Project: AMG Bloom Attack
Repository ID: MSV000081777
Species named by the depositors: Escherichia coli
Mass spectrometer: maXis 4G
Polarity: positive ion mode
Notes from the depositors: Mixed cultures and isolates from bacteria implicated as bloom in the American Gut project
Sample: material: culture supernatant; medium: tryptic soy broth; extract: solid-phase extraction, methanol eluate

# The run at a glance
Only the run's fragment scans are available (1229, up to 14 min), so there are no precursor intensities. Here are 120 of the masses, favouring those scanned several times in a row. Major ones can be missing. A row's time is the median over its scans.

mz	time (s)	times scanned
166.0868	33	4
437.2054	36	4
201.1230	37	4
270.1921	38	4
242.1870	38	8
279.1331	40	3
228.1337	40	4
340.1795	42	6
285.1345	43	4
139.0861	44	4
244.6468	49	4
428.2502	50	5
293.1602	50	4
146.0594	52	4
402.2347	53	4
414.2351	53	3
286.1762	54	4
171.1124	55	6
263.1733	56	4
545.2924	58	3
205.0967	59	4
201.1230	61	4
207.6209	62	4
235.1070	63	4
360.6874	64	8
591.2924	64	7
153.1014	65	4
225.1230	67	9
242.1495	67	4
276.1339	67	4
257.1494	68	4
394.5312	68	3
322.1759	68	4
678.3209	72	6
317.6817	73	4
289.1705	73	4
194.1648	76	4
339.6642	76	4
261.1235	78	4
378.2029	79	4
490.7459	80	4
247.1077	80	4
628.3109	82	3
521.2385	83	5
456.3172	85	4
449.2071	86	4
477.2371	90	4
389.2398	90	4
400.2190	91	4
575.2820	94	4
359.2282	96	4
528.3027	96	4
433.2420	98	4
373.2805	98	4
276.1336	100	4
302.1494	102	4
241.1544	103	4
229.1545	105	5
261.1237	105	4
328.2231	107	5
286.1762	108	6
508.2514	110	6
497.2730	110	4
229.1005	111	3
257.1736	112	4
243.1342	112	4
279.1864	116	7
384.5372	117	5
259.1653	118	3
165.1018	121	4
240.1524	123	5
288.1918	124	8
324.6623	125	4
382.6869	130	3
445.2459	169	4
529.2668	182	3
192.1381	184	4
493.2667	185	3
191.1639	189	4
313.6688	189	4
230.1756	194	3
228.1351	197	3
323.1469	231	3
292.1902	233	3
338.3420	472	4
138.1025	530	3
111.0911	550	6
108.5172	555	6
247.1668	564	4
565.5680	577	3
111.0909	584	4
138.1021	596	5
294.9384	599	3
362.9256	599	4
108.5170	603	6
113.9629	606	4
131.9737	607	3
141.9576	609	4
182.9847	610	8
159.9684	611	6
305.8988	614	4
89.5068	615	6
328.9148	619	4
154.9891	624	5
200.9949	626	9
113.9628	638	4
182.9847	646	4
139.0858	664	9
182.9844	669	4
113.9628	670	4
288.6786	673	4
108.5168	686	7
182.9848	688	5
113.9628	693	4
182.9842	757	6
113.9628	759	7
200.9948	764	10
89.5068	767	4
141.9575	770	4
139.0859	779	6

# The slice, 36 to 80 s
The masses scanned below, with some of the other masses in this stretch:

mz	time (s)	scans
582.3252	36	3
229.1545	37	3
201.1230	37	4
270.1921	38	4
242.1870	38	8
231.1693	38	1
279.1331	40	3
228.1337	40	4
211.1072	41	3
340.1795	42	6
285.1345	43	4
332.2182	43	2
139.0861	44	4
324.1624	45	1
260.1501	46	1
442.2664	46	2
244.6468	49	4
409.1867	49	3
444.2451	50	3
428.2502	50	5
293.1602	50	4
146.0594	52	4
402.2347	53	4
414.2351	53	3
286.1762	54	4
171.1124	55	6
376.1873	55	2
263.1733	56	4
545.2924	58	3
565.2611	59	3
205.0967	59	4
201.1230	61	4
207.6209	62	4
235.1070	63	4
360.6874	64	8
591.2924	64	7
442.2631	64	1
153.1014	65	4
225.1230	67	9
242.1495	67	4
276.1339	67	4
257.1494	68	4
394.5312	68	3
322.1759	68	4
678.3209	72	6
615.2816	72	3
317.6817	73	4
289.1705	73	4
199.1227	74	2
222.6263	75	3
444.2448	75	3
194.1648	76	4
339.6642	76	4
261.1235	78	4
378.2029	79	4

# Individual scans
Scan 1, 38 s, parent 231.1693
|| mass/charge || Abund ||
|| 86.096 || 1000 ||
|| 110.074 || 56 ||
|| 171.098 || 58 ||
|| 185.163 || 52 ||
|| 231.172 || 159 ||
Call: Assigned ions: 185.163 C10H21N2O+, 86.096 C5H12N+. Ion C11H23N2O3+, likely [M+H]+ of C11H22N2O3; structure open. Class: Carboxylic acids and derivatives.

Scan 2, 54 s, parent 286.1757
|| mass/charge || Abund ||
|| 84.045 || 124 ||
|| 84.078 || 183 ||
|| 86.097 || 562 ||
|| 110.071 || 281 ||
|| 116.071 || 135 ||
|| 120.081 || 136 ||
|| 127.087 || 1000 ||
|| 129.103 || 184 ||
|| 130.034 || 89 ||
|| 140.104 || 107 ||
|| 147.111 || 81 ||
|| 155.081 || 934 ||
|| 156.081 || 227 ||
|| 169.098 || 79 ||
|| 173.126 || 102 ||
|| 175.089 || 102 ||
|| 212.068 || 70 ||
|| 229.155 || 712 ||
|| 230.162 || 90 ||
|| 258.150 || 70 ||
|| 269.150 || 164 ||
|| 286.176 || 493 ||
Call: Ion C13H24N3O4+, likely [M+H]+ of C13H23N3O4; structure open. Class: Polypeptides.
Structure candidates for C13H23N3O4 [M+H]+, most likely first: Gly-Pro-Leu, CC(C)CC(NC(=O)C1CCCN1C(=O)CN)C(=O)O 0.23; Gly-Pro-Ile, CCC(C)C(NC(=O)C1CCCN1C(=O)CN)C(=O)O 0.22; other 0.55

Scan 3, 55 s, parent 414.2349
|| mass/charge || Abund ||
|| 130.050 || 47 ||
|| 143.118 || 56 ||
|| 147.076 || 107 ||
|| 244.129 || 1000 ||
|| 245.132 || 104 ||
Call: Ion C18H32N5O6+, likely [M+H]+ of C18H31N5O6; structure open. Class: Polypeptides.
Structure candidates for C18H31N5O6 [M+H]+, most likely first: CCC(C)C(NC(=O)CN)C(=O)N1CCCC1C(=O)NC(CCC(N)=O)C(=O)O (in silico) 0.11; CC(C)CC(NC(=O)CN)C(=O)N1CCCC1C(=O)NC(CCC(N)=O)C(=O)O (in silico) 0.05; other 0.84

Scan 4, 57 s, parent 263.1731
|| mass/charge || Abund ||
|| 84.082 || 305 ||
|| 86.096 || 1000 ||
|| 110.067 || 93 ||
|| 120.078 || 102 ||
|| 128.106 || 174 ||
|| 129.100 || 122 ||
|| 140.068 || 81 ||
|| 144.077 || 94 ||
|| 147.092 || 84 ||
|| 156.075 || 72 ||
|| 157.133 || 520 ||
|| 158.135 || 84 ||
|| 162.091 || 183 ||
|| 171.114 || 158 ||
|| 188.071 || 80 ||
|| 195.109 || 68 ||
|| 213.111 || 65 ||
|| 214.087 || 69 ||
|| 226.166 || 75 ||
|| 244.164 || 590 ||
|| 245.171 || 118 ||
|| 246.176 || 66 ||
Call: Best ion formula, uncertain: C15H23N2O2+. A better scan would help confirm this.

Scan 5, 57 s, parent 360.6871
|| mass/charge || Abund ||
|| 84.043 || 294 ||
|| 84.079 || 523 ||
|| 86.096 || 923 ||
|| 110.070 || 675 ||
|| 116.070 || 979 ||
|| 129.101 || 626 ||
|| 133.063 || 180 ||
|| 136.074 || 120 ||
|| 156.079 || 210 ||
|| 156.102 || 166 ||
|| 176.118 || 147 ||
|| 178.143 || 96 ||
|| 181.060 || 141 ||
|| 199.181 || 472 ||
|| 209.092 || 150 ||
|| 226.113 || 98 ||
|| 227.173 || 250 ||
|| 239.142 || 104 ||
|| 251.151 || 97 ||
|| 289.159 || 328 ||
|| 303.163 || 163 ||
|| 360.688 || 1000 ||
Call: Fragments with one fitting formula: 116.070 C5H10NO2+, 86.096 C5H12N+. Formula: undetermined. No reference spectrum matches.

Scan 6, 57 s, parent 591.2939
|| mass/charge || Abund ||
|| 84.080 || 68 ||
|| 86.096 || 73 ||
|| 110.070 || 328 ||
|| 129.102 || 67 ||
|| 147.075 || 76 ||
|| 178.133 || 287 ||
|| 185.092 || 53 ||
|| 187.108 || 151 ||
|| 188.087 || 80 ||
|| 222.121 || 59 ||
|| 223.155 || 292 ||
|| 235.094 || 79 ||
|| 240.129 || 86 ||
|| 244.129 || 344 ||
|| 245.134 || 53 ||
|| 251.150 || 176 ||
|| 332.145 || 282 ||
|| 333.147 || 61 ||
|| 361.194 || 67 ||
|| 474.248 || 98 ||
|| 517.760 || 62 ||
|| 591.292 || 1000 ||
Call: Fragments with one fitting formula: 147.075 C5H11N2O3+, 86.096 C5H12N+, 84.080 C5H10N+. Formula: undetermined. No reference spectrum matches.

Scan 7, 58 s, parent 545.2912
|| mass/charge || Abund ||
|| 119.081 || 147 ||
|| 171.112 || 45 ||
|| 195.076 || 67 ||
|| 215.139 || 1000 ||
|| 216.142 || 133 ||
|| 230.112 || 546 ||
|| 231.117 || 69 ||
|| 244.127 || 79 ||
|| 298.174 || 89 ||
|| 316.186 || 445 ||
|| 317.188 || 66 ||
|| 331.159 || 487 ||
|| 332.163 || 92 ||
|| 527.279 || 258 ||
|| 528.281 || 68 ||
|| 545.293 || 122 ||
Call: Assigned ions: 230.112 C9H16N3O4+, 215.139 C10H19N2O3+. Ion C23H41N6O9+, likely [M+H]+ of C23H40N6O9; structure open. Class: Carboxylic acids and derivatives.
Structure candidates for C23H40N6O9 [M+H]+, most likely first: CC(C)C(NC(=O)C1CCCN1C(=O)C(NC(=O)C(CCC(N)=O)NC(=O)C(N)C(C)O)C(C)O)C(=O)O (in silico) 0.22; other 0.78

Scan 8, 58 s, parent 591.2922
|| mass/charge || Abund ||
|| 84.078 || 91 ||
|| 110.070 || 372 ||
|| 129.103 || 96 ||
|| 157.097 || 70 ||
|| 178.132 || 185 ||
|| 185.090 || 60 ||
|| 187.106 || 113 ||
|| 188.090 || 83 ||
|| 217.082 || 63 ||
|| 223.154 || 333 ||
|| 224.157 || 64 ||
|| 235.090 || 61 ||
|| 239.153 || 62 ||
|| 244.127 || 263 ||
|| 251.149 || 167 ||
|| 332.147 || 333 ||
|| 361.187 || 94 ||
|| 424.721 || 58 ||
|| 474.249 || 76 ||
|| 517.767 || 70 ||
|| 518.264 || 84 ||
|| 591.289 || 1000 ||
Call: Fragments with one fitting formula: 129.103 C6H13N2O+. Formula: undetermined. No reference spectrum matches.

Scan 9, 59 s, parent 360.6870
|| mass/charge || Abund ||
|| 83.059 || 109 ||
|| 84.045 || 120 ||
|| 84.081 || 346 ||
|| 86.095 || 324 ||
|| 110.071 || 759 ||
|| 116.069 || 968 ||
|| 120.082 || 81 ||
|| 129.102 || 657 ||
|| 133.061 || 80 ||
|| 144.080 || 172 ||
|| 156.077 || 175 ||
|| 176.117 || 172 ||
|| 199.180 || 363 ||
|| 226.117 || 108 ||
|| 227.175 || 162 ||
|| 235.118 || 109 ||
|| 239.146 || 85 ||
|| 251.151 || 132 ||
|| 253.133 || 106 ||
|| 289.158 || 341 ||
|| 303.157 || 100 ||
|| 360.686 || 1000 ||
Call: Fragments with one fitting formula: 116.069 C5H10NO2+, 86.095 C5H12N+, 84.081 C5H10N+, 84.045 C4H6NO+. Formula: undetermined. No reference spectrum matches.

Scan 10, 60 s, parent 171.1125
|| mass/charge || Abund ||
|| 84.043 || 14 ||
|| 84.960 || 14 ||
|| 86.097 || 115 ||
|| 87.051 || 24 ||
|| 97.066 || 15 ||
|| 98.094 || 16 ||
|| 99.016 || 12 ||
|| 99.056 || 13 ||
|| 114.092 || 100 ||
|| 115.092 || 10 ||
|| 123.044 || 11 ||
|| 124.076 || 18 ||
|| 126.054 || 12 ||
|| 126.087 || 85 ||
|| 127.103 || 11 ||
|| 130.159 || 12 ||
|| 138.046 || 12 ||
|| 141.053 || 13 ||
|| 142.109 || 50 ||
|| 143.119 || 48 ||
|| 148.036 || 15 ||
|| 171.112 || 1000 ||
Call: Neutral losses: C2H7N to 126.054. Ion C8H15N2O2+, likely [M+H]+ of C8H14N2O2; structure open. A better scan would help confirm this.

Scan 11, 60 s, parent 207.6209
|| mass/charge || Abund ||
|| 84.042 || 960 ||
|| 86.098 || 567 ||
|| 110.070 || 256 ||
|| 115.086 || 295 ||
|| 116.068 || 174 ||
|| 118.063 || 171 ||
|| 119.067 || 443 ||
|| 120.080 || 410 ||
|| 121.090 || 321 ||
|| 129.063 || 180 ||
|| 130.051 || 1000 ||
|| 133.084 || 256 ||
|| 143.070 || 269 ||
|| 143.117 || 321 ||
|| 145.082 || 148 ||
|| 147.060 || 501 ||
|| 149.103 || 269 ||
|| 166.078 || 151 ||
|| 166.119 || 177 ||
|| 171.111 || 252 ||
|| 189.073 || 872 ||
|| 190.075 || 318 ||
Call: Formula: undetermined. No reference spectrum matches.

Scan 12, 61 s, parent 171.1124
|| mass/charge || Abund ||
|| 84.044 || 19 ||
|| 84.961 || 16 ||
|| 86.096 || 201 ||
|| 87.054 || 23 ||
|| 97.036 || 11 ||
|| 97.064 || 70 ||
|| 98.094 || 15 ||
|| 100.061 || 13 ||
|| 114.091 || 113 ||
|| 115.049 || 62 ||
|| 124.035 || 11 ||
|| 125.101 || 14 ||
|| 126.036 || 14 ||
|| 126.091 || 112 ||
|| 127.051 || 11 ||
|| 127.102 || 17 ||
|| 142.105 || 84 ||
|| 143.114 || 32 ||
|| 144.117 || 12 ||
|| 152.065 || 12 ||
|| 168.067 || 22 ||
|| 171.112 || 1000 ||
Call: Ion C8H15N2O2+, likely [M+H]+ of C8H14N2O2; structure open. Class: Carboxylic acids and derivatives.
Structure candidates for C8H14N2O2 [M+H]+, most likely first: 3-(2-methylpropyl)piperazine-2,5-dione, CC(C)CC1NC(=O)CNC1=O 0.35; CCC(C)C1NC(=O)CNC1=O 0.15; other 0.50

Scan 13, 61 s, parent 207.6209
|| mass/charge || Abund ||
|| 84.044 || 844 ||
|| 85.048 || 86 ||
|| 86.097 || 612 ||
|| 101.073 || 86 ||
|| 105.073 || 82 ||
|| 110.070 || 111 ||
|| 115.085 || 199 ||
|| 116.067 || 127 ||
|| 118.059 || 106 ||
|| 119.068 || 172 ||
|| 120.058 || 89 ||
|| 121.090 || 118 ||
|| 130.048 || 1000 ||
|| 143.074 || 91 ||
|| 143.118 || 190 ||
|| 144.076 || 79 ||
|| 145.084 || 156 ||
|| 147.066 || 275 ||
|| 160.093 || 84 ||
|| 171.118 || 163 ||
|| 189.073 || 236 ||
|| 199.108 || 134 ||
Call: Formula: undetermined. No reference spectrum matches.

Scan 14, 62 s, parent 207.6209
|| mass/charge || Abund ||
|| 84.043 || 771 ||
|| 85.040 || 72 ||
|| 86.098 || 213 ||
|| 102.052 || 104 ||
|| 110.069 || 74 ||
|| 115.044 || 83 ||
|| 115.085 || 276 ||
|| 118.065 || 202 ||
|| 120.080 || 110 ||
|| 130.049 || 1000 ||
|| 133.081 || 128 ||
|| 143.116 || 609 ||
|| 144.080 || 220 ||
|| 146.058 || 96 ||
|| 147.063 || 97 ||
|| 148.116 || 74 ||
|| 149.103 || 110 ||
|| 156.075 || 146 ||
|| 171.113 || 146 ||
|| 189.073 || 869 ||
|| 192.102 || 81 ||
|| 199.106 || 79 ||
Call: Formula: undetermined. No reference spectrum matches.

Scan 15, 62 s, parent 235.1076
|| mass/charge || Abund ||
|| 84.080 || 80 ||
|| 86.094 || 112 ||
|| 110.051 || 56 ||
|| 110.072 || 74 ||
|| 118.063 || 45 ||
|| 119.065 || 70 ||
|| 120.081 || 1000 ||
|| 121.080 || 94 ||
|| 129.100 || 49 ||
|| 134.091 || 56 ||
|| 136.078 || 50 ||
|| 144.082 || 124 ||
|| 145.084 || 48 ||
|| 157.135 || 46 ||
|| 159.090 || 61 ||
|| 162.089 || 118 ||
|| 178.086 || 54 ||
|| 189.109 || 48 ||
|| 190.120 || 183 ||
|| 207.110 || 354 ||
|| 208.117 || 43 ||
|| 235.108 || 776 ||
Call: Neutral losses: CO to 207.110. Ion C12H15N2O3+, likely [M+H]+ of C12H14N2O3; structure open. Class: Carboxylic acids and derivatives.

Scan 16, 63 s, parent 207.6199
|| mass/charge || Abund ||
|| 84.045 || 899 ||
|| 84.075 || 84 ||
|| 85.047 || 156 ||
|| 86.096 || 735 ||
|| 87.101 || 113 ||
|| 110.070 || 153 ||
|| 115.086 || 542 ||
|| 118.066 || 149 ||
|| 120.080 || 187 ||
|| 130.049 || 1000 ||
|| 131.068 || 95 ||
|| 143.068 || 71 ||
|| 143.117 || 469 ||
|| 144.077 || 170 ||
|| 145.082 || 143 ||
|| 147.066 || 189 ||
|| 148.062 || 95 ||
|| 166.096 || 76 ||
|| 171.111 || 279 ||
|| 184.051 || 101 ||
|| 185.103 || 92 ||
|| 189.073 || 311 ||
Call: Formula: undetermined. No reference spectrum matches.

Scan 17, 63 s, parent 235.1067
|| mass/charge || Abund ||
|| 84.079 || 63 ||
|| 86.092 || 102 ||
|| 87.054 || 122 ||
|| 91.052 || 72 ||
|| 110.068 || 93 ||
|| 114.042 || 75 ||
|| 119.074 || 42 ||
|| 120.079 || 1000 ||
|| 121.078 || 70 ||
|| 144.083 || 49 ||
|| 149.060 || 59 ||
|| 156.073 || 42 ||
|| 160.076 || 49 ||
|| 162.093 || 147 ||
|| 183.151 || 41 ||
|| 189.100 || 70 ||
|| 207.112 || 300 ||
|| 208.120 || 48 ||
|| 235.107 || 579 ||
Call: Neutral losses: CO to 207.112. Likely CYCLO(-PHE-SER), O=C1NC(Cc2ccccc2)C(=O)NC1CO or a close isomer (C12H14N2O3, [M+H]+). Class: Carboxylic acids and derivatives.

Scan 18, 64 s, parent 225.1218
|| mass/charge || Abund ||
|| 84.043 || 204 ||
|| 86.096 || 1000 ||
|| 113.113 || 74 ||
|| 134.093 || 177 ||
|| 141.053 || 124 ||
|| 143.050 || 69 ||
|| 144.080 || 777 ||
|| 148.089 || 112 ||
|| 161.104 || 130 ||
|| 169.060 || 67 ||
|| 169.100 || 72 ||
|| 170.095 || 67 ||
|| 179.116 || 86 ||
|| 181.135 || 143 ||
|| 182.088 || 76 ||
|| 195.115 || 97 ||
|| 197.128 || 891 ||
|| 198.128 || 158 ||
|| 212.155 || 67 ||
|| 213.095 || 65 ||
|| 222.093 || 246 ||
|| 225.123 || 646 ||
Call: Fragments: 197.128 C10H17N2O2+, 181.135 C10H17N2O+, 144.080 C10H10N+, 141.053 C7H9O3+, 86.096 C5H12N+, 84.043 C4H6NO+. Composition C11H17N2O3+; not identified further.
Structure candidates for C11H18N2O4 [M+H-H2O]+, most likely first: Pyroglutamylleucine, CC(C)CC(NC(=O)C1CCC(=O)N1)C(=O)O 0.17; CC(C)CC1NC(=O)C(CCC(=O)O)NC1=O 0.06; 3-(5-butan-2-yl-3,6-dioxopiperazin-2-yl)propanoic acid, CCC(C)C1NC(=O)C(CCC(=O)O)NC1=O 0.04; other 0.73

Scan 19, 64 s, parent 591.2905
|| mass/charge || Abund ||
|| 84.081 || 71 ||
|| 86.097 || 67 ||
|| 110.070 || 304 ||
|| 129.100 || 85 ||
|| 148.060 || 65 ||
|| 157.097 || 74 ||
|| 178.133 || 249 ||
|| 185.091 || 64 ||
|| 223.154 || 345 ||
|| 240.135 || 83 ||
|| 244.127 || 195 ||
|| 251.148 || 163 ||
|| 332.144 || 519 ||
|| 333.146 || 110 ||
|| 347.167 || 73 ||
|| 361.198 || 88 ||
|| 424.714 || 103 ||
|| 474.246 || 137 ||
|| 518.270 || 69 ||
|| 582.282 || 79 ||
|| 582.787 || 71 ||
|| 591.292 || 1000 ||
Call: Fragments with one fitting formula: 86.097 C5H12N+, 84.081 C5H10N+. Formula: undetermined. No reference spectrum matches.

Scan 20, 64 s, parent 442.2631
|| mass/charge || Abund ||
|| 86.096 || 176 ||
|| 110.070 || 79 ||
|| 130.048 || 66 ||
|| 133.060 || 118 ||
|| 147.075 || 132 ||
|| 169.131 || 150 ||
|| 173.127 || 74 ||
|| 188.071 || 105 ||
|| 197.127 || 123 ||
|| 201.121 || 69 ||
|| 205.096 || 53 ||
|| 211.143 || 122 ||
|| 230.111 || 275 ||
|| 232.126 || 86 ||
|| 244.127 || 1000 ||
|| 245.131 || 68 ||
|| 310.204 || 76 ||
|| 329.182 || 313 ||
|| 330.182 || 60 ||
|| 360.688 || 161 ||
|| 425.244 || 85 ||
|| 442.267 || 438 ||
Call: Assigned ions: 244.127 C10H18N3O4+, 211.143 C11H19N2O2+, 197.127 C10H17N2O2+, 188.071 C11H10NO2+, 133.060 C4H9N2O3+, 86.096 C5H12N+. Ion C20H36N5O6+, likely [M+H]+ of C20H35N5O6; structure open.

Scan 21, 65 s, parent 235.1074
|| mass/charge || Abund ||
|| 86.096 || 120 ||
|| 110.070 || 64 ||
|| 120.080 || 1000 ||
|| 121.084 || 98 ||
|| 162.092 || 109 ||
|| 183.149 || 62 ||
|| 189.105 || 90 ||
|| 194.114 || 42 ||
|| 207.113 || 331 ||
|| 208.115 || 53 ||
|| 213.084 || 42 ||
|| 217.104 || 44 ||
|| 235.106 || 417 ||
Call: Neutral losses: CO to 207.113. Assigned product ions: 207.113 C11H15N2O2+, 120.080 C8H10N+. Likely CYCLO(-PHE-SER), O=C1NC(Cc2ccccc2)C(=O)NC1CO or a close isomer (C12H14N2O3, [M+H]+). Class: Carboxylic acids and derivatives.

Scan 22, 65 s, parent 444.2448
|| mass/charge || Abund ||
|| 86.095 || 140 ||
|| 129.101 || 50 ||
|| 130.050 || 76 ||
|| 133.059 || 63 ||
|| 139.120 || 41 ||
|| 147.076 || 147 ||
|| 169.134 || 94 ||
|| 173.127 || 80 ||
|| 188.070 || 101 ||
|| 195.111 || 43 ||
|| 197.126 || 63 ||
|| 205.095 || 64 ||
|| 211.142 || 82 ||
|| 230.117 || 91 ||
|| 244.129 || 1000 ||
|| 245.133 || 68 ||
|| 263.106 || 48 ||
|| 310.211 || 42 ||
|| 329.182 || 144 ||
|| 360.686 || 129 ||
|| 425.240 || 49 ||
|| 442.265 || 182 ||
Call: Assigned product ions: 329.182 C14H25N4O5+, 244.129 C10H18N3O4+, 147.076 C5H11N2O3+, 86.095 C5H12N+. Ion C19H34N5O7+, likely [M+H]+ of C19H33N5O7; structure open.

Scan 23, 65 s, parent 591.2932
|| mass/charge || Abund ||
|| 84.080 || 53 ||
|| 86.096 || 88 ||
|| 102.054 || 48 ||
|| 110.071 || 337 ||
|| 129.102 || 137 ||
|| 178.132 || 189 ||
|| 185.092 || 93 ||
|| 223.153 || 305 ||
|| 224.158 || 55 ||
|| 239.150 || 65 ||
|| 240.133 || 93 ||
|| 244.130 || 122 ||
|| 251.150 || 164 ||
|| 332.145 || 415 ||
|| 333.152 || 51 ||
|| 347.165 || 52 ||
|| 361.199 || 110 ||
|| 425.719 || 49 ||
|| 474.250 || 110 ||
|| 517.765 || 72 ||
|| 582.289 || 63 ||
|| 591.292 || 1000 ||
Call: Fragments with one fitting formula: 102.054 C4H8NO2+, 86.096 C5H12N+, 84.080 C5H10N+. Formula: undetermined. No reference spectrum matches.

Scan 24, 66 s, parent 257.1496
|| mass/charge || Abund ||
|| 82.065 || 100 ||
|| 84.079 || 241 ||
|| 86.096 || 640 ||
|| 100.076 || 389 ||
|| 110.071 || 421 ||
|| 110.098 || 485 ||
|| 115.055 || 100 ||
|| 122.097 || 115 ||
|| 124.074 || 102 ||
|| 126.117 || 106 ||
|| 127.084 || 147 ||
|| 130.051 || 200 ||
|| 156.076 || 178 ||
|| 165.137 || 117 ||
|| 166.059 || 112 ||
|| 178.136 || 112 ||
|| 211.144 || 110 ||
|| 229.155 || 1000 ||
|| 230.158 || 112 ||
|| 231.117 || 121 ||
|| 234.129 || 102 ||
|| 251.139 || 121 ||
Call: Neutral losses: CO to 229.155, CH2O2 to 211.144. Best ion formula, uncertain: C12H21N2O4+.

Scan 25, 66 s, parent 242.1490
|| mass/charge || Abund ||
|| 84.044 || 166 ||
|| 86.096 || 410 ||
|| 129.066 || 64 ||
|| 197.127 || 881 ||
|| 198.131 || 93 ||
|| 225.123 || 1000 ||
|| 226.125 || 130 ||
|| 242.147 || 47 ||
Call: Composition C11H20N3O3+; not identified further. Class: Carboxylic acids and derivatives.

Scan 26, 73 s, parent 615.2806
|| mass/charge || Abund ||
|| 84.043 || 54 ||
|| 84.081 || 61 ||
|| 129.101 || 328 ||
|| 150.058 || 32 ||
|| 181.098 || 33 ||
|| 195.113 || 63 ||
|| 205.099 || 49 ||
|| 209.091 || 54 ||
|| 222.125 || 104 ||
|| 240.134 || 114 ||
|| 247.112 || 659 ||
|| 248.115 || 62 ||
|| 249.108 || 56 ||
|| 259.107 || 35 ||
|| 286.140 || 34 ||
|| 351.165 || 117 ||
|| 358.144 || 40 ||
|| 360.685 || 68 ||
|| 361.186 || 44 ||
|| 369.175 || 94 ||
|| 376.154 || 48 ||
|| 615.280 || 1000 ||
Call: Peaks explained: 240.134 C11H18N3O3+, 195.113 C10H15N2O2+, 129.101 C6H13N2O+, 84.081 C5H10N+. Ion C26H43N6O9S+, likely [M+H]+ of C26H42N6O9S; structure open. Class: Polypeptides.
Structure candidates for C26H42N6O9S [M+H]+, most likely first: CSCCC(NC(=O)C1CCCN1C(=O)C(CCC(=O)O)NC(=O)C(CCCCN)NC(=O)C1CCC(=O)N1)C(=O)O (in silico) 0.23; other 0.77

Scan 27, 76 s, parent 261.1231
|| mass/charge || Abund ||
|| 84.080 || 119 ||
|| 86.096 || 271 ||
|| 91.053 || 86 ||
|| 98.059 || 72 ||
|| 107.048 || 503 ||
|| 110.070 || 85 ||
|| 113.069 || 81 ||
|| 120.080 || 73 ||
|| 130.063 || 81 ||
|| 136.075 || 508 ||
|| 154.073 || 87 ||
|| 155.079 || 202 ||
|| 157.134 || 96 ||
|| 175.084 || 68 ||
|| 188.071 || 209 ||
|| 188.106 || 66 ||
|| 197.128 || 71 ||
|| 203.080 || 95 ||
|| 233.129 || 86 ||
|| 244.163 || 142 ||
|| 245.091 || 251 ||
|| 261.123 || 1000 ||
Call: Fragment formulas: 136.075 C8H10NO+, 107.048 C7H7O+. Composition C14H17N2O3+; not identified further. Class: Carboxylic acids and derivatives. May be an in-source fragment.

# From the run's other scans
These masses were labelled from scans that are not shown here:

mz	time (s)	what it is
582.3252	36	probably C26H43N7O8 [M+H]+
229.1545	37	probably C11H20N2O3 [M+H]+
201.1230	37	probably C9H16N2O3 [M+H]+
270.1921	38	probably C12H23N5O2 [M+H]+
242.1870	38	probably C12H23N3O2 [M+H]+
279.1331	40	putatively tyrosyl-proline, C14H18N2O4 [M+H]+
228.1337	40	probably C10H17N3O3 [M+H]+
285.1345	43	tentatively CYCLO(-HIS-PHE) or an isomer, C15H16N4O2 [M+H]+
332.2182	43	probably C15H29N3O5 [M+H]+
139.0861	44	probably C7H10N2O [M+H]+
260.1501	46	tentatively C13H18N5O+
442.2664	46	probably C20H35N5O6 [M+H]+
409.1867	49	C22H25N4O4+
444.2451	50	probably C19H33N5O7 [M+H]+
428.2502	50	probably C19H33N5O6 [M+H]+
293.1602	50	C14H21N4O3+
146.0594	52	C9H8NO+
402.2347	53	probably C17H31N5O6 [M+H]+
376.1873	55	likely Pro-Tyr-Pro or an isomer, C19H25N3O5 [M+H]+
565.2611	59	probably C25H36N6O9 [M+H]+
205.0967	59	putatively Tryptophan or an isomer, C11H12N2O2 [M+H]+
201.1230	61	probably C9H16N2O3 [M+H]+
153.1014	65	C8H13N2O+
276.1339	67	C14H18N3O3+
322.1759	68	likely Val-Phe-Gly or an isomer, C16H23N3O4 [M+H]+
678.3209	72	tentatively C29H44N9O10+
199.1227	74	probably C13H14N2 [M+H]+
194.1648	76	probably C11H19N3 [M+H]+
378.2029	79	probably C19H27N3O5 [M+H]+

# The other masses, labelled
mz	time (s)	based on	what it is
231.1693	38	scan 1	probably C11H22N2O3 [M+H]+
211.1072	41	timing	probably [M+H-NH3]+ of the molecule that gives 228.1337 (C10H17N3O3)
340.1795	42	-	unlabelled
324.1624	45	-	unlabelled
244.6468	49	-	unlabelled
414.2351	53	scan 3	probably C18H31N5O6 [M+H]+
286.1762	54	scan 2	probably C13H23N3O4 [M+H]+
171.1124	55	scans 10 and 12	probably C8H14N2O2 [M+H]+
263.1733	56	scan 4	tentatively C15H23N2O2+
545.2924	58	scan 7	probably C23H40N6O9 [M+H]+
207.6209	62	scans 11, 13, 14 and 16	unlabelled
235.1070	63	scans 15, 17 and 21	likely CYCLO(-PHE-SER) or an isomer, C12H14N2O3 [M+H]+
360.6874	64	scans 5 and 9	unlabelled
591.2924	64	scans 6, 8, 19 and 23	unlabelled
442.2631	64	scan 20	probably C20H35N5O6 [M+H]+
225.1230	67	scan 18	C11H17N2O3+
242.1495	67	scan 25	C11H20N3O3+
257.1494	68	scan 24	tentatively C12H21N2O4+
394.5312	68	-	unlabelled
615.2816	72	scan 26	probably C26H42N6O9S [M+H]+
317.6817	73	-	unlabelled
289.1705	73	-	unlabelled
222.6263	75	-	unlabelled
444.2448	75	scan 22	probably C19H33N5O7 [M+H]+
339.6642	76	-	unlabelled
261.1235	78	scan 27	C14H17N2O3+

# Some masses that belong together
- At 40 s, 2 masses probably come from one molecule, C10H17N3O3: 228.1337 [M+H]+ and 211.1072 [M+H-NH3]+.